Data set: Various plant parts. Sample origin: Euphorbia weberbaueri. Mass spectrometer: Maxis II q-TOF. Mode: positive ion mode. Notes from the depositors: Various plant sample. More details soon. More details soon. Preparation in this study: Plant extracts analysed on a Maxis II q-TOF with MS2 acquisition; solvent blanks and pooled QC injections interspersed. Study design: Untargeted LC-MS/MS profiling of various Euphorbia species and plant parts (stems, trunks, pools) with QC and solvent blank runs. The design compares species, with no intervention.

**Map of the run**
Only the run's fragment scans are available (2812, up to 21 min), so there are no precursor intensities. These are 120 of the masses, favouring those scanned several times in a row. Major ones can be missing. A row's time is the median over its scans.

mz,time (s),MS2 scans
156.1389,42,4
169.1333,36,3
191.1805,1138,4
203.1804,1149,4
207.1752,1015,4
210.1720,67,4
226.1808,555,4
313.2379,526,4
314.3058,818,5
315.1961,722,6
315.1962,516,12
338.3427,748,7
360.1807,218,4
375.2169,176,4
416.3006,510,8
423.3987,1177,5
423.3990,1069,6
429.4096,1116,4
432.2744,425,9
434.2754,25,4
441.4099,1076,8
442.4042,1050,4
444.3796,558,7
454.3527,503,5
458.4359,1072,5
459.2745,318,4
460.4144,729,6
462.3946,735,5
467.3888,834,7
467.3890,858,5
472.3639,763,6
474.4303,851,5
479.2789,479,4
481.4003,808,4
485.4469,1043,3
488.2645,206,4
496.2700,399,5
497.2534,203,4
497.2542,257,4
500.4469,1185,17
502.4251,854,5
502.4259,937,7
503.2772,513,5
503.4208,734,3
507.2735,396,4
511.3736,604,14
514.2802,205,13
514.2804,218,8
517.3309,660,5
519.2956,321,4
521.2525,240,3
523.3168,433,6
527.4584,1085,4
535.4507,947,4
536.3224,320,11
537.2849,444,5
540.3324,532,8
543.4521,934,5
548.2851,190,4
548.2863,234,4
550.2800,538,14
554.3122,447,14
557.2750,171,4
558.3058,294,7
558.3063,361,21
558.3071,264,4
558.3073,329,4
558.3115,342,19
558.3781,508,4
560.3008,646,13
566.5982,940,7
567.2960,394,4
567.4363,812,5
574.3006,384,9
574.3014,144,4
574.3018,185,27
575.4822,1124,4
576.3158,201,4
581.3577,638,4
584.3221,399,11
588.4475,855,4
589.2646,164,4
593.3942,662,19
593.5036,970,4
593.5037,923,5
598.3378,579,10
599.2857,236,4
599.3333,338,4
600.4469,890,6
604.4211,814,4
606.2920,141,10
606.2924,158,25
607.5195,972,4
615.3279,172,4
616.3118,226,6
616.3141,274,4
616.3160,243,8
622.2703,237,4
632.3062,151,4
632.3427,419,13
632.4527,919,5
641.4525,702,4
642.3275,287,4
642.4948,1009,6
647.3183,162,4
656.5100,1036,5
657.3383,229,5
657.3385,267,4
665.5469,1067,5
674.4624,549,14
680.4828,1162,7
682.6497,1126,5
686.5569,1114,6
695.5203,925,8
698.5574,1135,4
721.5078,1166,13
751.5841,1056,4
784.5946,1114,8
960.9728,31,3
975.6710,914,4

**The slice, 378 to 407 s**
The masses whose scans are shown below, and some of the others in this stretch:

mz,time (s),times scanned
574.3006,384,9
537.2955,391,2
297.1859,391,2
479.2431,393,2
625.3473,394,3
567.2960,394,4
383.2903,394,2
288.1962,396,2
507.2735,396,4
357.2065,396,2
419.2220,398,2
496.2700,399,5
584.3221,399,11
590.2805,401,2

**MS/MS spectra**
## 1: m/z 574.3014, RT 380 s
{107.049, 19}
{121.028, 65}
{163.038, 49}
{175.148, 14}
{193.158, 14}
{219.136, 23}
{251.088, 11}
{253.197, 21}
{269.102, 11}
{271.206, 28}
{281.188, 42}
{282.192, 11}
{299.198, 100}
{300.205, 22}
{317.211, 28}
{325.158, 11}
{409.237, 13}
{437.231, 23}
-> Best ion formula, uncertain: C31H44NO9+. This scan alone may not settle the call.
Fragment ions:
- 437.231 C27H33O5+
- 409.237 C26H33O4+
- 317.211 C20H29O3+
- 299.198 C20H27O2+
- 281.188 C20H25O+
- 271.206 C19H27O+
- 269.102 C13H17O6+
- 253.197 C19H25+
- 251.088 C13H15O5+
- 219.136 C14H19O2+
- 193.158 C13H21O+
- 175.148 C13H19+
- 163.038 C9H7O3+
- 121.028 C7H5O2+
- 107.049 C7H7O+

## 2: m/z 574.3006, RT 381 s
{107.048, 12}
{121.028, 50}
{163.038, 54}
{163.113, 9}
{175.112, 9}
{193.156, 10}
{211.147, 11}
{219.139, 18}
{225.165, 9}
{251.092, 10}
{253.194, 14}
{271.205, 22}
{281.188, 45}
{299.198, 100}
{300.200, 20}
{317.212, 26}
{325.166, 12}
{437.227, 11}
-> C31H44NO9+; most likely C31H40O9 as [M+NH4]+. No structure assigned. This scan alone may not settle the call.
Fragment ions:
- 437.227 C27H33O5+
- 325.166 C17H25O6+
- 317.212 C20H29O3+
- 299.198 C20H27O2+
- 281.188 C20H25O+
- 271.205 C19H27O+
- 253.194 C19H25+
- 251.092 C13H15O5+
- 225.165 C17H21+
- 219.139 C14H19O2+
- 211.147 C16H19+
- 175.112 C12H15O+
- 163.113 C11H15O+
- 163.038 C9H7O3+
- 121.028 C7H5O2+
- 107.048 C7H7O+

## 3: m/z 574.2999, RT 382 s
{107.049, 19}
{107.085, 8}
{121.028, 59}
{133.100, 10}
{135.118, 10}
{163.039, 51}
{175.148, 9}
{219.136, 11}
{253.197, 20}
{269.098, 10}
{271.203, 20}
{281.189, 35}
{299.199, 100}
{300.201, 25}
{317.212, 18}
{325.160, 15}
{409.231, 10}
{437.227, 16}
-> C31H44NO9+; most likely C31H40O9 as [M+NH4]+. No structure assigned. This scan alone may not settle the call.
Fragment ions:
- 437.227 C27H33O5+
- 317.212 C20H29O3+
- 299.199 C20H27O2+
- 281.189 C20H25O+
- 271.203 C19H27O+
- 253.197 C19H25+
- 219.136 C14H19O2+
- 175.148 C13H19+
- 163.039 C9H7O3+
- 135.118 C10H15+
- 133.100 C10H13+
- 121.028 C7H5O2+
- 107.085 C8H11+
- 107.049 C7H7O+

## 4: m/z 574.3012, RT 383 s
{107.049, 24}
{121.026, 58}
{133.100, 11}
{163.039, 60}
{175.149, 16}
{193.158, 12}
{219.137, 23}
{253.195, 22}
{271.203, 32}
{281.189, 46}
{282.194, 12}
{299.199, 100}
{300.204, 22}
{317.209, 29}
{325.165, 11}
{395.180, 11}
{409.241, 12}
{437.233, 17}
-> Best ion formula, uncertain: C31H44NO9+. This scan alone may not settle the call.
Fragment ions:
- 437.233 C27H33O5+
- 395.180 C24H27O5+
- 325.165 C17H25O6+
- 317.209 C20H29O3+
- 299.199 C20H27O2+
- 281.189 C20H25O+
- 271.203 C19H27O+
- 253.195 C19H25+
- 219.137 C14H19O2+
- 193.158 C13H21O+
- 175.149 C13H19+
- 163.039 C9H7O3+
- 133.100 C10H13+
- 121.026 C7H5O2+
- 107.049 C7H7O+

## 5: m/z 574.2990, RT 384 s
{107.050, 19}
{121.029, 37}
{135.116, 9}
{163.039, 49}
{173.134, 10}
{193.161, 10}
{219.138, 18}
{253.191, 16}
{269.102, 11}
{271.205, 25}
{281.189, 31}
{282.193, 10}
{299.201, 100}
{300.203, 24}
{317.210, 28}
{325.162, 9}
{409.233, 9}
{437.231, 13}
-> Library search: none. Tentative formulas, best first: C29H45NNaO9+ 0.12.

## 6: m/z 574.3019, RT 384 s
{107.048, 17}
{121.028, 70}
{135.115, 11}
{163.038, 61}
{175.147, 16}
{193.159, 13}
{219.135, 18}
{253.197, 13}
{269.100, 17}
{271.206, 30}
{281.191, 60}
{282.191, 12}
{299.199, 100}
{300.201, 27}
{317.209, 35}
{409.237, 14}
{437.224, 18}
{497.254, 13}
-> C31H44NO9+; most likely C31H40O9 as [M+NH4]+. No structure assigned. This scan alone may not settle the call.
Fragment ions:
- 497.254 C29H37O7+ (loss of C2H7NO2)
- 409.237 C26H33O4+
- 317.209 C20H29O3+
- 299.199 C20H27O2+
- 282.191 C12H28NO6+
- 281.191 C20H25O+
- 271.206 C19H27O+
- 269.100 C13H17O6+
- 253.197 C19H25+
- 219.135 C14H19O2+
- 193.159 C13H21O+
- 175.147 C13H19+
- 163.038 C9H7O3+
- 135.115 C10H15+
- 121.028 C7H5O2+
- 107.048 C7H7O+

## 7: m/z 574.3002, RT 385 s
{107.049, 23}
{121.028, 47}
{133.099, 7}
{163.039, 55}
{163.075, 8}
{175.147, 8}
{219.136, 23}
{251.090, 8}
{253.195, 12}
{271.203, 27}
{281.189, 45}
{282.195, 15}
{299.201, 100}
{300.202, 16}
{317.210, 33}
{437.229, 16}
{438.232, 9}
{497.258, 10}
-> C31H44NO9+; most likely C31H40O9 as [M+NH4]+. No structure assigned. This scan alone may not settle the call.
Fragment ions:
- 437.229 C27H33O5+
- 317.210 C20H29O3+
- 299.201 C20H27O2+
- 281.189 C20H25O+
- 271.203 C19H27O+
- 253.195 C19H25+
- 251.090 C13H15O5+
- 219.136 C14H19O2+
- 175.147 C13H19+
- 163.075 C10H11O2+
- 163.039 C9H7O3+
- 121.028 C7H5O2+
- 107.049 C7H7O+

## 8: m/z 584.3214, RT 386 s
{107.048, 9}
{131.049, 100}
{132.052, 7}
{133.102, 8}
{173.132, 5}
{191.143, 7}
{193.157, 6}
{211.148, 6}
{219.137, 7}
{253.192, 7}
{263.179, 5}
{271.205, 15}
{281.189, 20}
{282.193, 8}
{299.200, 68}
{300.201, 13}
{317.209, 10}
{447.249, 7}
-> C33H46NO8+; most likely C33H42O8 as [M+NH4]+. No structure assigned.
Fragment ions:
- 447.249 C29H35O4+
- 317.209 C20H29O3+
- 299.200 C20H27O2+
- 281.189 C20H25O+
- 271.205 C19H27O+
- 263.179 C20H23+
- 253.192 C19H25+
- 219.137 C14H19O2+
- 211.148 C16H19+
- 193.157 C13H21O+
- 191.143 C13H19O+
- 173.132 C13H17+
- 133.102 C10H13+
- 131.049 C9H7O+
- 107.048 C7H7O+

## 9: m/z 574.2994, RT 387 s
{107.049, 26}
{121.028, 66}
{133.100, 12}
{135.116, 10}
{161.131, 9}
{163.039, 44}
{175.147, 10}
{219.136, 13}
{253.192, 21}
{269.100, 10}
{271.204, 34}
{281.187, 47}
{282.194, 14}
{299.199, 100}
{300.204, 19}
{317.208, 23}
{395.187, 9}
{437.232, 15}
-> C31H44NO9+; most likely C31H40O9 as [M+NH4]+. No structure assigned. This scan alone may not settle the call.
Fragment ions:
- 437.232 C27H33O5+
- 395.187 C24H27O5+
- 317.208 C20H29O3+
- 299.199 C20H27O2+
- 282.194 C12H28NO6+
- 281.187 C20H25O+
- 271.204 C19H27O+
- 269.100 C13H17O6+
- 253.192 C19H25+
- 219.136 C14H19O2+
- 175.147 C13H19+
- 163.039 C9H7O3+
- 161.131 C12H17+
- 135.116 C10H15+
- 133.100 C10H13+
- 121.028 C7H5O2+
- 107.049 C7H7O+

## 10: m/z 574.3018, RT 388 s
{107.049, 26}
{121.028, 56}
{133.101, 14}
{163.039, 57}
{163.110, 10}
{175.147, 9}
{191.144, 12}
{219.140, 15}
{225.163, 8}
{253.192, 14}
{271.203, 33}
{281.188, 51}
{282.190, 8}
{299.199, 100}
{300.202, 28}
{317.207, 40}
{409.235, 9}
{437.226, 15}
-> C31H44NO9+; most likely C31H40O9 as [M+NH4]+. No structure assigned. This scan alone may not settle the call.
Fragment ions:
- 409.235 C26H33O4+
- 317.207 C20H29O3+
- 299.199 C20H27O2+
- 281.188 C20H25O+
- 271.203 C19H27O+
- 253.192 C19H25+
- 225.163 C17H21+
- 219.140 C14H19O2+
- 191.144 C13H19O+
- 175.147 C13H19+
- 163.110 C11H15O+
- 163.039 C9H7O3+
- 133.101 C10H13+
- 121.028 C7H5O2+
- 107.049 C7H7O+

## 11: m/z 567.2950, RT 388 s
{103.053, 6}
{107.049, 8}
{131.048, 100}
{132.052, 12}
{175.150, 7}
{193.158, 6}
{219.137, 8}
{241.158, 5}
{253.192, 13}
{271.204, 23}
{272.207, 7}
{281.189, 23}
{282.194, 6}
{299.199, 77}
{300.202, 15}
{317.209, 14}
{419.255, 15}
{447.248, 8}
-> C33H43O8+; most likely C33H42O8 as [M+H]+. No structure assigned.
Fragment ions:
- 447.248 C29H35O4+
- 419.255 C28H35O3+
- 317.209 C20H29O3+
- 299.199 C20H27O2+
- 281.189 C20H25O+
- 271.204 C19H27O+
- 253.192 C19H25+
- 241.158 C17H21O+
- 219.137 C14H19O2+
- 193.158 C13H21O+
- 175.150 C13H19+
- 131.048 C9H7O+
- 107.049 C7H7O+
- 103.053 C8H7+

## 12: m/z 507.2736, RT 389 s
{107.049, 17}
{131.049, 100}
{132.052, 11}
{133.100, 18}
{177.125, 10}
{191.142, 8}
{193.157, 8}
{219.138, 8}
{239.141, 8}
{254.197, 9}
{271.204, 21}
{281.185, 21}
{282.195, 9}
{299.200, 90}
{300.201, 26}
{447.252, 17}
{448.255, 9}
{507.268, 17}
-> C31H39O6+; most likely C31H38O6 as [M+H]+. No structure assigned.
Fragment ions:
- 507.268 C31H39O6+ precursor
- 447.252 C29H35O4+ (loss of C2H4O2)
- 299.200 C20H27O2+
- 271.204 C19H27O+
- 239.141 C17H19O+
- 219.138 C14H19O2+
- 193.157 C13H21O+
- 191.142 C13H19O+
- 133.100 C10H13+
- 131.049 C9H7O+
- 107.049 C7H7O+

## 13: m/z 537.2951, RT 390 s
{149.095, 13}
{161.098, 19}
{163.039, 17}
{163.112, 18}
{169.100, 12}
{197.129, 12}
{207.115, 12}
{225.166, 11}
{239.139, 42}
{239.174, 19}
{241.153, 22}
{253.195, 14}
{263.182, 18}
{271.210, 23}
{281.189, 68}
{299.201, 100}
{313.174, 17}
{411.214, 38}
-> Composition C31H41N2O6+; not identified further. Another ion of the same compound would help confirm this.
Fragment ions:
- 411.214 C25H31O5+
- 313.174 C15H25N2O5+
- 299.201 C20H27O2+
- 281.189 C20H25O+
- 263.182 C20H23+
- 253.195 C19H25+
- 241.153 C12H21N2O3+
- 239.174 C13H23N2O2+
- 239.139 C12H19N2O3+
- 225.166 C17H21+
- 207.115 C16H15+
- 197.129 C10H17N2O2+
- 169.100 C13H13+
- 163.112 C11H15O+
- 163.039 C9H7O3+
- 149.095 C10H13O+

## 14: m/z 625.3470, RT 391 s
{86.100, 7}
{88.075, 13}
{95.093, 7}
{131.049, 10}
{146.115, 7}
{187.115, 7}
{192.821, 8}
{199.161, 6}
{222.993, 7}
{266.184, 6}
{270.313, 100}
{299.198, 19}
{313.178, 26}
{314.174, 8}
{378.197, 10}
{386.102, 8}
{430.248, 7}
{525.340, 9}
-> Composition C35H49N2O8+; not identified further. Another ion of the same compound would help confirm this.
Fragment ions:
- 314.174 C19H24NO3+
- 270.313 C18H40N+
- 131.049 C9H7O+
- 88.075 C4H10NO+

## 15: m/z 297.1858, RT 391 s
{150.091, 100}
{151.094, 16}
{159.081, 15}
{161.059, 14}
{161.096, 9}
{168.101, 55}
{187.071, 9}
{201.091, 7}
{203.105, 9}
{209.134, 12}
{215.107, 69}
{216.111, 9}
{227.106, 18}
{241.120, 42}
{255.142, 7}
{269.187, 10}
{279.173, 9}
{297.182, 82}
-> Composition C20H25O2+; not identified further.

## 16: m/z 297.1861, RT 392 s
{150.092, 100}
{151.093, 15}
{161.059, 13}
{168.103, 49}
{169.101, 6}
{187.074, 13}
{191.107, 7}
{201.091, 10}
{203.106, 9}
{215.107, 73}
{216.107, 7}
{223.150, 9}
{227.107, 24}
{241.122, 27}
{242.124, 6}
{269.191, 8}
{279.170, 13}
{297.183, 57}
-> Composition C20H25O2+; not identified further.

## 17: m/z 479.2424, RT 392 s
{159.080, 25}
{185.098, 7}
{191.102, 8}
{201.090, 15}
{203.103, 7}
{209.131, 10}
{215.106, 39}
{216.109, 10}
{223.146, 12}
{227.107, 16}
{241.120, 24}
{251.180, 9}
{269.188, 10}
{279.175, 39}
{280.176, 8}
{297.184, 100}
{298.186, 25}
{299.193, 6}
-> Composition C29H35O6+; not identified further.
Fragment ions:
- 297.184 C20H25O2+
- 279.175 C20H23O+
- 269.188 C19H25O+
- 251.180 C19H23+
- 241.120 C16H17O2+
- 227.107 C15H15O2+
- 223.146 C17H19+
- 215.106 C14H15O2+
- 209.131 C16H17+
- 201.090 C13H13O2+
- 185.098 C13H13O+
- 159.080 C11H11O+

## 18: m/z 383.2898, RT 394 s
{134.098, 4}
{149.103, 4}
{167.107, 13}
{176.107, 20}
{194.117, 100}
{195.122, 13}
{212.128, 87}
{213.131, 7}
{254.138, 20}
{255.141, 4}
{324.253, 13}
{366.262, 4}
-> C21H39N2O4+; most likely C21H35NO4 as [M+NH4]+. No structure assigned.
Fragment ions:
- 366.262 C21H36NO4+ (loss of NH3)
- 324.253 C19H34NO3+ (loss of C2H5NO)
- 254.138 C13H20NO4+
- 212.128 C11H18NO3+
- 194.117 C11H16NO2+
- 176.107 C11H14NO+
- 167.107 C10H15O2+
- 134.098 C9H12N+

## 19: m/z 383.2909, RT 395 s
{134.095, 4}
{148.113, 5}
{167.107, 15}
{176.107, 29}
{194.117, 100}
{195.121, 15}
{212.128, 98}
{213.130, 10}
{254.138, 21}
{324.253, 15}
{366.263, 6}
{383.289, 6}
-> Best ion formula, uncertain: C21H39N2O4+.
Fragment ions:
- 383.289 C21H39N2O4+ precursor
- 366.263 C21H36NO4+ (loss of NH3)
- 324.253 C19H34NO3+ (loss of C2H5NO)
- 254.138 C13H20NO4+
- 212.128 C11H18NO3+
- 194.117 C11H16NO2+
- 176.107 C11H14NO+
- 167.107 C10H15O2+
- 148.113 C10H14N+
- 134.095 C9H12N+

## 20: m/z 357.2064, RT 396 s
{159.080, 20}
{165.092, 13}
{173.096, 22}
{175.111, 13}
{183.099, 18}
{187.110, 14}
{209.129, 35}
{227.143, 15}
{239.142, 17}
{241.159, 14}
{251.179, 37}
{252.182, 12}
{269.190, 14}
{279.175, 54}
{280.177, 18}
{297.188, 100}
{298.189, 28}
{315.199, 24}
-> Composition C22H29O4+; not identified further.
Fragment ions:
- 297.188 C20H25O2+ (loss of C2H4O2)
- 279.175 C20H23O+ (loss of C2H6O3)
- 269.190 C19H25O+ (loss of C3H4O3)
- 251.179 C19H23+
- 241.159 C17H21O+
- 239.142 C17H19O+
- 227.143 C16H19O+
- 187.110 C13H15O+
- 183.099 C10H15O3+
- 175.111 C12H15O+
- 173.096 C12H13O+
- 165.092 C10H13O2+
- 159.080 C11H11O+

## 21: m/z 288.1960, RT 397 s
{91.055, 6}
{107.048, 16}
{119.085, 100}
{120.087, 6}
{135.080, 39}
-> C18H26NO2+; most likely C18H22O2 as [M+NH4]+. No structure assigned. Class: Benzene and substituted derivatives.
Fragment ions:
- 135.080 C9H11O+
- 119.085 C9H11+
- 107.048 C7H7O+
- 91.055 C7H7+
Possible structures for C18H22O2 [M+NH4]+ (probability):
- 0.10 Dicumyl peroxide, CC(C)(OOC(C)(C)c1ccccc1)c1ccccc1
- 0.90 none of these

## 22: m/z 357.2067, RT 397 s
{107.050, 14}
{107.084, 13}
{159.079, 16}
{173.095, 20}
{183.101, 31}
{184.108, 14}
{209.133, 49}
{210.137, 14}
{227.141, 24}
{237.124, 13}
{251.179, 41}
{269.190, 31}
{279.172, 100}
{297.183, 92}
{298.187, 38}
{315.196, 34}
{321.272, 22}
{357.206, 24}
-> C22H29O4+; most likely C22H28O4 as [M+H]+. No structure assigned.
Fragment ions:
- 357.206 C22H29O4+ precursor
- 315.196 C20H27O3+ (loss of C2H2O)
- 297.183 C20H25O2+ (loss of C2H4O2)
- 279.172 C20H23O+ (loss of C2H6O3)
- 269.190 C19H25O+ (loss of C3H4O3)
- 251.179 C19H23+
- 227.141 C16H19O+
- 209.133 C16H17+
- 183.101 C10H15O3+
- 173.095 C12H13O+
- 159.079 C11H11O+
- 107.084 C8H11+
- 107.050 C7H7O+

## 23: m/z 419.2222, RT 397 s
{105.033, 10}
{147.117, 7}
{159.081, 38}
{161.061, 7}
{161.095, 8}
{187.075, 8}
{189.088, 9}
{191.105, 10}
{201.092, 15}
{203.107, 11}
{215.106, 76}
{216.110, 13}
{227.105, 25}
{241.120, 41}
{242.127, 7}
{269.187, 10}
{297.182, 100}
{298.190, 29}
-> C27H31O4+; most likely C27H30O4 as [M+H]+. No structure assigned.
Fragment ions:
- 297.182 C20H25O2+
- 269.187 C19H25O+
- 241.120 C16H17O2+
- 227.105 C15H15O2+
- 215.106 C14H15O2+
- 203.107 C13H15O2+
- 201.092 C13H13O2+
- 191.105 C12H15O2+
- 187.075 C12H11O2+
- 161.095 C11H13O+
- 161.061 C10H9O2+
- 159.081 C11H11O+
- 147.117 C11H15+
- 105.033 C7H5O+

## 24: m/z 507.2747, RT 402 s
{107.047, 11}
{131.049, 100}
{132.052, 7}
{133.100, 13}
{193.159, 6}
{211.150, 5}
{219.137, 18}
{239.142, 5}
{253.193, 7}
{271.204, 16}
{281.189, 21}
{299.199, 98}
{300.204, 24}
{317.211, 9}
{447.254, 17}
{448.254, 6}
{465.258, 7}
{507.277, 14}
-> C31H39O6+; most likely C31H38O6 as [M+H]+. No structure assigned.
Fragment ions:
- 507.277 C31H39O6+ precursor
- 465.258 C29H37O5+ (loss of C2H2O)
- 447.254 C29H35O4+ (loss of C2H4O2)
- 317.211 C20H29O3+
- 299.199 C20H27O2+
- 281.189 C20H25O+
- 271.204 C19H27O+
- 253.193 C19H25+
- 239.142 C17H19O+
- 219.137 C14H19O2+
- 211.150 C16H19+
- 193.159 C13H21O+
- 133.100 C10H13+
- 131.049 C9H7O+
- 107.047 C7H7O+

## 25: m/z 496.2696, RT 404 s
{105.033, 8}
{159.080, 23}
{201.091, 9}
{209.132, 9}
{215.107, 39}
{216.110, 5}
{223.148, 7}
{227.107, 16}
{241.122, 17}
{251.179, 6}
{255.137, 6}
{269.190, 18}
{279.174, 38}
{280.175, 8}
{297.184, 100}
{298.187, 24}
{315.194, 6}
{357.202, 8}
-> C29H38NO6+; most likely C29H34O6 as [M+NH4]+. No structure assigned. Class: Prenol lipids.
Fragment ions:
- 357.202 C22H29O4+
- 315.194 C20H27O3+
- 297.184 C20H25O2+
- 279.174 C20H23O+
- 269.190 C19H25O+
- 255.137 C17H19O2+
- 251.179 C19H23+
- 241.122 C16H17O2+
- 227.107 C15H15O2+
- 223.148 C17H19+
- 215.107 C14H15O2+
- 209.132 C16H17+
- 201.091 C13H13O2+
- 159.080 C11H11O+
- 105.033 C7H5O+

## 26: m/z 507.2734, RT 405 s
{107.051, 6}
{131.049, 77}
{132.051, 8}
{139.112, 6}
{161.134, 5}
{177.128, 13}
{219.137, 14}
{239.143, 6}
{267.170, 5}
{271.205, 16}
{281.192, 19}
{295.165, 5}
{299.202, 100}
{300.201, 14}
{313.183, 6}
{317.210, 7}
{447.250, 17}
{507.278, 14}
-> C31H39O6+; most likely C31H38O6 as [M+H]+. No structure assigned.
Fragment ions:
- 507.278 C31H39O6+ precursor
- 447.250 C29H35O4+ (loss of C2H4O2)
- 317.210 C20H29O3+
- 313.183 C20H25O3+
- 299.202 C20H27O2+
- 271.205 C19H27O+
- 239.143 C17H19O+
- 219.137 C14H19O2+
- 177.128 C12H17O+
- 161.134 C12H17+
- 139.112 C9H15O+
- 131.049 C9H7O+
- 107.051 C7H7O+

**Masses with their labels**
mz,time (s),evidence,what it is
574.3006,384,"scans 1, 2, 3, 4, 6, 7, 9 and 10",probably C31H40O9 [M+NH4]+
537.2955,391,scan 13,probably C31H41N2O6+
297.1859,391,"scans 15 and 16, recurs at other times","probably C20H25O2+ (perhaps background, or a peak's tail)"
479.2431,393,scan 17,C29H35O6+
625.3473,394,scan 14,probably C35H49N2O8+
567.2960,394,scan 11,probably C33H42O8 [M+H]+
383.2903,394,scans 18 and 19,probably C21H35NO4 [M+NH4]+
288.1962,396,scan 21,probably C18H22O2 [M+NH4]+
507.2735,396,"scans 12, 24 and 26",probably C31H38O6 [M+H]+
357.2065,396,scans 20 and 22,probably C22H28O4 [M+H]+
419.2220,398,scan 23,probably C27H30O4 [M+H]+
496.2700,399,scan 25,probably C29H34O6 [M+NH4]+
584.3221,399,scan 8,probably C33H42O8 [M+NH4]+
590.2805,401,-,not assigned